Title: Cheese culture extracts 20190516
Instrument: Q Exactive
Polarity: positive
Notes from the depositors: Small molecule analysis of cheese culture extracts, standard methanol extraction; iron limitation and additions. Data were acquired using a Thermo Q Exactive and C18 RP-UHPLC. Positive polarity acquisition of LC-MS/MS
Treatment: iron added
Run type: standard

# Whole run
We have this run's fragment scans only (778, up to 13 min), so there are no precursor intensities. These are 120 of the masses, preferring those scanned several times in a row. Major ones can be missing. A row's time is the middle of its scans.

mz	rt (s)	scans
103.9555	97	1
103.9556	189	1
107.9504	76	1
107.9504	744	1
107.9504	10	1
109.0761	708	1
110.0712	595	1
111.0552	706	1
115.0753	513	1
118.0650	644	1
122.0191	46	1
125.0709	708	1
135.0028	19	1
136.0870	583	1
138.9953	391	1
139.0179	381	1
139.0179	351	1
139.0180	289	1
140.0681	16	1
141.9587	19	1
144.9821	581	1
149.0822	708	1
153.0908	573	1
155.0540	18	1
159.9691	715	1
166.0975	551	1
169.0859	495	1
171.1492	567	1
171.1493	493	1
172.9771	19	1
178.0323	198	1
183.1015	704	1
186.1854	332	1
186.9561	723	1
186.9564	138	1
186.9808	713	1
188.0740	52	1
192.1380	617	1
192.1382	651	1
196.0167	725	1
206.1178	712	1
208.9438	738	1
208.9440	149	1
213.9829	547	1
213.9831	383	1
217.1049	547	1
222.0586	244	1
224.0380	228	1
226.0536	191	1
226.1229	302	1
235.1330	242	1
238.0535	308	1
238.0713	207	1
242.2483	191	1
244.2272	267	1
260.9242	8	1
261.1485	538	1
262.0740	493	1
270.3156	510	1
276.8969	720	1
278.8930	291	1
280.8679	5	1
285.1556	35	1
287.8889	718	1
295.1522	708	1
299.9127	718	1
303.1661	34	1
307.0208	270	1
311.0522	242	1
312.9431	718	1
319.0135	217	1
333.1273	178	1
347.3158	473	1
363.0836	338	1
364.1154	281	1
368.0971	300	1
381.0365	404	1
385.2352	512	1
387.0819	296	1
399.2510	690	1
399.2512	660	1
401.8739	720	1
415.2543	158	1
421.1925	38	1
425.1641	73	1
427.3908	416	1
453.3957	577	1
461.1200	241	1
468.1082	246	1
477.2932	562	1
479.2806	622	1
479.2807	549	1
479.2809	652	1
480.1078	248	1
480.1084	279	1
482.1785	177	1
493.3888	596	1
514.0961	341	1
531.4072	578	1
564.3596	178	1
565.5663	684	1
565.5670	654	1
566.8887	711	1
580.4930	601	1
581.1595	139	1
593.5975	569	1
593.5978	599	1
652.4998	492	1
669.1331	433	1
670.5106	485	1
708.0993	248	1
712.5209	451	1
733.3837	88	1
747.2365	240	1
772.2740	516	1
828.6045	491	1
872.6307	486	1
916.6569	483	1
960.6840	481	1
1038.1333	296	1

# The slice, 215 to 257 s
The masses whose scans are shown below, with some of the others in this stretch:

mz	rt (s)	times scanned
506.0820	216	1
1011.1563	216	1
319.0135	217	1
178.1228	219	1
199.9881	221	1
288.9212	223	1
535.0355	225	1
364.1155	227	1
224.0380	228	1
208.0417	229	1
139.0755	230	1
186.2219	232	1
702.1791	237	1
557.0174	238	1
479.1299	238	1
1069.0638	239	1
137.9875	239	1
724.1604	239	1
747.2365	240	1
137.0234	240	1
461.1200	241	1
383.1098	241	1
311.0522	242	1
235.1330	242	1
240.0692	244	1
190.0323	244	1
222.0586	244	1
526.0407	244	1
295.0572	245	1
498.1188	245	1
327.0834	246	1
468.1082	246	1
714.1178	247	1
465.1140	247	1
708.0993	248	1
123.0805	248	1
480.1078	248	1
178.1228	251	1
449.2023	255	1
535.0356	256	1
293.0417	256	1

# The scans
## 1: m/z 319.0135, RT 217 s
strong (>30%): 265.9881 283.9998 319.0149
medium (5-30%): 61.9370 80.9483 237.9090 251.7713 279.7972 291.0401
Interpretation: Tentative formulas, best first: C11H11O9S+, score 0.10.

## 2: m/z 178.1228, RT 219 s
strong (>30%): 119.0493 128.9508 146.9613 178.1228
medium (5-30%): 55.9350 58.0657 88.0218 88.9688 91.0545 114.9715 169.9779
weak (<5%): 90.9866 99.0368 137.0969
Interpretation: The ion is C11H16NO+.

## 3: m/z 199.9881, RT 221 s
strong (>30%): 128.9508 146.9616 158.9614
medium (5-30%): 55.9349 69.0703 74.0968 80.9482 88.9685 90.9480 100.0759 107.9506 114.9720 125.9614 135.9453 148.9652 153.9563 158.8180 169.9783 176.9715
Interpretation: Reads as inorganic or metal-containing ion. (p = 0.80)

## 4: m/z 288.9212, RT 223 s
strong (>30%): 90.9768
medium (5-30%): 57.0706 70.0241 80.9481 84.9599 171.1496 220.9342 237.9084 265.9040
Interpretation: Reads as inorganic or metal-containing ion. (p = 0.80)

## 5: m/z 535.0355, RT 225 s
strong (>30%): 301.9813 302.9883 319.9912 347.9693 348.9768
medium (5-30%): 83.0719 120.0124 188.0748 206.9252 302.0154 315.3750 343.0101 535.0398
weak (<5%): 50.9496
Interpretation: Reads as inorganic or metal-containing ion. (p = 0.80)

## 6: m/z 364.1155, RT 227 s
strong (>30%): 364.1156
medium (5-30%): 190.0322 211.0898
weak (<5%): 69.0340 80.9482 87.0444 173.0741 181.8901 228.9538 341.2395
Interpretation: Ion C17H22N3O2S2+, likely [M+H]+ of C17H21N3O2S2; structure open. (p = 0.81).
Assigned peaks: 69.0340 C4H5O+; 87.0444 C4H7O2+; 173.0741 C7H13N2OS+ (C10H9NOS lost); 190.0322 C10H8NOS+ (C7H14N2OS lost); 211.0898 C10H15N2OS+ (C7H7NOS lost); 364.1156 C17H22N3O2S2+ precursor

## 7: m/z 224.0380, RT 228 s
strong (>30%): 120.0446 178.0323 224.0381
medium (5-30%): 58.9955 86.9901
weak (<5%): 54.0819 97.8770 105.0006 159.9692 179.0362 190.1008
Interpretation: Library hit: Dihydroaeruginoic acid; C10H9NO3S; [M+H]+; O=C(O)C1CSC(c2ccccc2O)=N1. Belongs to Carboxylic acids and derivatives.
Assigned peaks: 58.9955 C2H3S+ (C8H7NO3 lost); 86.9901 C3H3OS+ (C7H7NO2 lost); 105.0006 C3H5O2S+ (C7H5NO lost); 120.0446 C7H6NO+ (C3H4O2S lost); 178.0323 C9H8NOS+ (CH2O2 lost); 224.0381 C10H10NO3S+ precursor

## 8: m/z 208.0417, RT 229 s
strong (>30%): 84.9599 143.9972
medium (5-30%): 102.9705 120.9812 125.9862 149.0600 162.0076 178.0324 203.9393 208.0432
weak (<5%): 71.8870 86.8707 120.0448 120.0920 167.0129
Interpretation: Probably not a sample metabolite as such: calcium adduct ion, CaC4H14N3O2S+. (p = 0.56)

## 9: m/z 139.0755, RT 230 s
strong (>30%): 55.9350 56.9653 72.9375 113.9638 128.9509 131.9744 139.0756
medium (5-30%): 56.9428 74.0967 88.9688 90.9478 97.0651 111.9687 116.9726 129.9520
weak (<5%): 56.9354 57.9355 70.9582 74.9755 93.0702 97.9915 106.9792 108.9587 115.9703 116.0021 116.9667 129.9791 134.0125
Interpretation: Ion C8H11O2+, likely [M+H]+ of C8H10O2; structure open. Much of the strong signal is not assigned to this ion.

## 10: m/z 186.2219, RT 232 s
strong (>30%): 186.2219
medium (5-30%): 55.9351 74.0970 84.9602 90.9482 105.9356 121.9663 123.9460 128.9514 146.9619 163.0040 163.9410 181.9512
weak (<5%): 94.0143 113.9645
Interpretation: The ion is C12H28N+.

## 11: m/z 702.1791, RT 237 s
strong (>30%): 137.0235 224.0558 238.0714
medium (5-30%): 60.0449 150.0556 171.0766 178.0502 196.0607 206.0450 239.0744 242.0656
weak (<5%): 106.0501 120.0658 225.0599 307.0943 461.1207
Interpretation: The ion is C31H32N3O16+. (p = 0.97). Likely class: Benzene and substituted derivatives.
Assigned peaks: 60.0449 C2H6NO+; 137.0235 C7H5O3+; 150.0556 C8H8NO2+; 171.0766 C7H11N2O3+; 178.0502 C9H8NO3+; 196.0607 C9H10NO4+; 206.0450 C10H8NO4+; 224.0558 C10H10NO5+; 238.0714 C11H12NO5+; 242.0656 C10H12NO6+

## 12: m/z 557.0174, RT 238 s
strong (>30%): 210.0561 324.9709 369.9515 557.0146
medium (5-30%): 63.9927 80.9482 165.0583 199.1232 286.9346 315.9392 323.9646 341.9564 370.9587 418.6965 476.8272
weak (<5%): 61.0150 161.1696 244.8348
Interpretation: Reads as inorganic or metal-containing ion. (p = 0.80)

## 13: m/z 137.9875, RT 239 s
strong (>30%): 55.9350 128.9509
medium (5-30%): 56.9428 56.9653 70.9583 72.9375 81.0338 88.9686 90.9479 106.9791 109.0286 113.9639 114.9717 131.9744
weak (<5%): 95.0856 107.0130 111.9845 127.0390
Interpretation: Reads as inorganic or metal-containing ion. (p = 0.80)

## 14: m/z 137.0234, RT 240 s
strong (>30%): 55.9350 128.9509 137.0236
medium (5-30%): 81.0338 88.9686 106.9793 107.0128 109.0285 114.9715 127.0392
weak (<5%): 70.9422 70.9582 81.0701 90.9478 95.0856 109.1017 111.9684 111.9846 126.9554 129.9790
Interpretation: Reads as inorganic or metal-containing ion. (p = 0.80)

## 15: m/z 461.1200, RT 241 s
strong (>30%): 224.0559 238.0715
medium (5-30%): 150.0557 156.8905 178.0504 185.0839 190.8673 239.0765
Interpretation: Tentative composition C21H21N2O10+. (p = 0.89).
Assigned peaks: 150.0557 C8H8NO2+; 178.0504 C9H8NO3+; 224.0559 C10H10NO5+; 238.0715 C11H12NO5+

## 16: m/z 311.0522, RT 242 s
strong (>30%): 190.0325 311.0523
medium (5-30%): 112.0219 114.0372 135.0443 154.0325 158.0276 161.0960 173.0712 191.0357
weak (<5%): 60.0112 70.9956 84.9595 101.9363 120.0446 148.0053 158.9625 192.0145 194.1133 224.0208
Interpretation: Likely O=C(O)C1CSC(C2CSC(c3ccccc3O)=N2)N1 (C13H14N2O3S2, [M+H]+). (p = 0.74). Likely class: Carboxylic acids and derivatives.
Possible structures for C13H14N2O3S2 [M+H]+ (probability): O=C(O)C1CSC(C2CSC(c3ccccc3O)=N2)N1 0.74; something else 0.26
Assigned peaks: 70.9956 C3H3S+; 112.0219 C5H6NS+ (C8H9NO3S lost); 114.0372 C5H8NS+ (C8H7NO3S lost); 135.0443 C8H7O2+ (C5H8N2OS2 lost); 154.0325 C7H8NOS+ (C6H7NO2S lost); 158.0276 C6H8NO2S+ (C7H7NOS lost); 161.0960 C11H13O+ (C2H2N2O2S2 lost); 173.0712 C10H9N2O+ (C3H6O2S2 lost); 190.0325 C10H8NOS+ (C3H7NO2S lost); 311.0523 C13H15N2O3S2+ precursor

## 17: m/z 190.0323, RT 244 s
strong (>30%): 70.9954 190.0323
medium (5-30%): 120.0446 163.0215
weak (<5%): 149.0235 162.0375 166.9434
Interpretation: Tentative composition C10H8NOS+. (p = 0.84).
Assigned peaks: 70.9954 C3H3S+ (C7H5NO lost); 120.0446 C7H6NO+ (C3H2S lost); 163.0215 C9H7OS+ (HCN lost); 190.0323 C10H8NOS+ precursor

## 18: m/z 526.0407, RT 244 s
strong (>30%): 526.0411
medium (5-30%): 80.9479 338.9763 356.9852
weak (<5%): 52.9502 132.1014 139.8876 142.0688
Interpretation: Reads as inorganic or metal-containing ion. (p = 0.65)

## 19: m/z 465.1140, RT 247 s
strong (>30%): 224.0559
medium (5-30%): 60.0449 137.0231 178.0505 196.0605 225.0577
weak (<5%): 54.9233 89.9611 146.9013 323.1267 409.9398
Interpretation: [M+H]+ of C20H20N2O11; a weak lead is 2,3-dihydroxy-N-benzoylserine dimer, O=C(NC(COC(=O)C(CO)NC(=O)c1cccc(O)c1O)C(=O)O)c1cccc(O)c1O or something close to it. (p = 0.52).
Possible structures for C20H20N2O11 [M+H]+ (probability): 2,3-dihydroxy-N-benzoylserine dimer, O=C(NC(COC(=O)C(CO)NC(=O)c1cccc(O)c1O)C(=O)O)c1cccc(O)c1O 0.34; something else 0.66
Assigned peaks: 60.0449 C2H6NO+; 137.0231 C7H5O3+; 178.0505 C9H8NO3+; 196.0605 C9H10NO4+; 224.0559 C10H10NO5+

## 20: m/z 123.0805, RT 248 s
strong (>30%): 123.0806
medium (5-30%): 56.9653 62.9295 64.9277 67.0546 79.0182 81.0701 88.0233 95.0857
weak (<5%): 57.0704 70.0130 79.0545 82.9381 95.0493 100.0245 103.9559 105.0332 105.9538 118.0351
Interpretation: Ion C8H11O+, likely [M+H]+ of C8H10O; structure open.

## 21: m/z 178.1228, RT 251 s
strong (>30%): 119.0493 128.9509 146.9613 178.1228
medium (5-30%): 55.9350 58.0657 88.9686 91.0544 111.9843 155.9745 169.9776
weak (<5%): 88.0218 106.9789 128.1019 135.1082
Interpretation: The ion is C11H16NO+.

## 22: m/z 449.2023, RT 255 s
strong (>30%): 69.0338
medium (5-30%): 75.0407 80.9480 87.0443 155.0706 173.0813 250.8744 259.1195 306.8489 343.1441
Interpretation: Likely CC(O)CC(=O)OC(C)CC(=O)OC(C)CC(=O)OC(C)CC(=O)OC(C)CC(=O)O (C20H32O11, [M+H]+). (p = 0.75). Likely class: Carboxylic acids and derivatives.
Possible structures for C20H32O11 [M+H]+ (probability): CC(O)CC(=O)OC(C)CC(=O)OC(C)CC(=O)OC(C)CC(=O)OC(C)CC(=O)O 0.75; something else 0.25
Assigned peaks: 69.0338 C4H5O+; 87.0443 C4H7O2+; 155.0706 C8H11O3+; 173.0813 C8H13O4+

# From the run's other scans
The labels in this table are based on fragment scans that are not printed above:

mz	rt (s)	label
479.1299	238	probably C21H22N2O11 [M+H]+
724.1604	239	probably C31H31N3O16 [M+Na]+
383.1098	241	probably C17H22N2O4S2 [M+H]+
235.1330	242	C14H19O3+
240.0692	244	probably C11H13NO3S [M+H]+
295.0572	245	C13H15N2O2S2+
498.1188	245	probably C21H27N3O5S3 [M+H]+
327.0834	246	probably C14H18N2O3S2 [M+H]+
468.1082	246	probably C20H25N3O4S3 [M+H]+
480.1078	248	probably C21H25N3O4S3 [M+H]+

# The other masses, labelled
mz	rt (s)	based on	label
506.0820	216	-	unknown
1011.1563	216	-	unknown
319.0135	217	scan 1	unknown
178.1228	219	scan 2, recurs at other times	probably C11H16NO+ (perhaps background, or a peak's tail)
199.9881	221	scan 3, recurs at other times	probably an inorganic or metal-containing ion (perhaps background, or a peak's tail)
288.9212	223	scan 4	probably an inorganic or metal-containing ion
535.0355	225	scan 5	probably an inorganic or metal-containing ion
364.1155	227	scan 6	probably C17H21N3O2S2 [M+H]+
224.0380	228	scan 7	putatively Dihydroaeruginoic acid, C10H9NO3S [M+H]+
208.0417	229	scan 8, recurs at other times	probably a calcium adduct ion (perhaps background, or a peak's tail)
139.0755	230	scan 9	probably C8H10O2 [M+H]+ (the spectrum may be mixed)
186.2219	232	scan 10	probably C12H28N+
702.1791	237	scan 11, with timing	probably [M+H]+ of the molecule that gives 724.1604 (C31H31N3O16)
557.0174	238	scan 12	probably an inorganic or metal-containing ion
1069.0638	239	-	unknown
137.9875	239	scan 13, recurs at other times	probably an inorganic or metal-containing ion (perhaps background, or a peak's tail)
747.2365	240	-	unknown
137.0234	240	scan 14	probably an inorganic or metal-containing ion
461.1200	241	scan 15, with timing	probably [M+H-H2O]+ of the molecule that gives 479.1299 (C21H22N2O11)
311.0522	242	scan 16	likely O=C(O)C1CSC(C2CSC(c3ccccc3O)=N2)N1, C13H14N2O3S2 [M+H]+
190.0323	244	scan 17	tentatively C10H8NOS+
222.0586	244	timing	probably [M+H-H2O]+ of the molecule that gives 240.0692 (C11H13NO3S)
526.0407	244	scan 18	probably an inorganic or metal-containing ion
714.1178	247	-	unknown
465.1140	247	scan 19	tentatively 2,3-dihydroxy-N-benzoylserine dimer or an isomer, C20H20N2O11 [M+H]+
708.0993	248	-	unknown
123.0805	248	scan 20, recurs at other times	probably C8H10O [M+H]+ (perhaps background, or a peak's tail)
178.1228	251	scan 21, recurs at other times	probably C11H16NO+ (perhaps background, or a peak's tail)
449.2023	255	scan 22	likely CC(O)CC(=O)OC(C)CC(=O)OC(C)CC(=O)OC(C)CC(=O)OC(C)CC(=O)O, C20H32O11 [M+H]+
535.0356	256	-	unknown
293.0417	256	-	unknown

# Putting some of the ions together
- At 238 s, 2 masses probably come from one molecule, C21H22N2O11: 479.1299 [M+H]+ and 461.1200 [M+H-H2O]+.
- At 239 s, 2 masses probably come from one molecule, C31H31N3O16: 724.1604 [M+Na]+ and 702.1791 [M+H]+.
- At 244 s, 2 masses probably come from one molecule, C11H13NO3S: 240.0692 [M+H]+ and 222.0586 [M+H-H2O]+.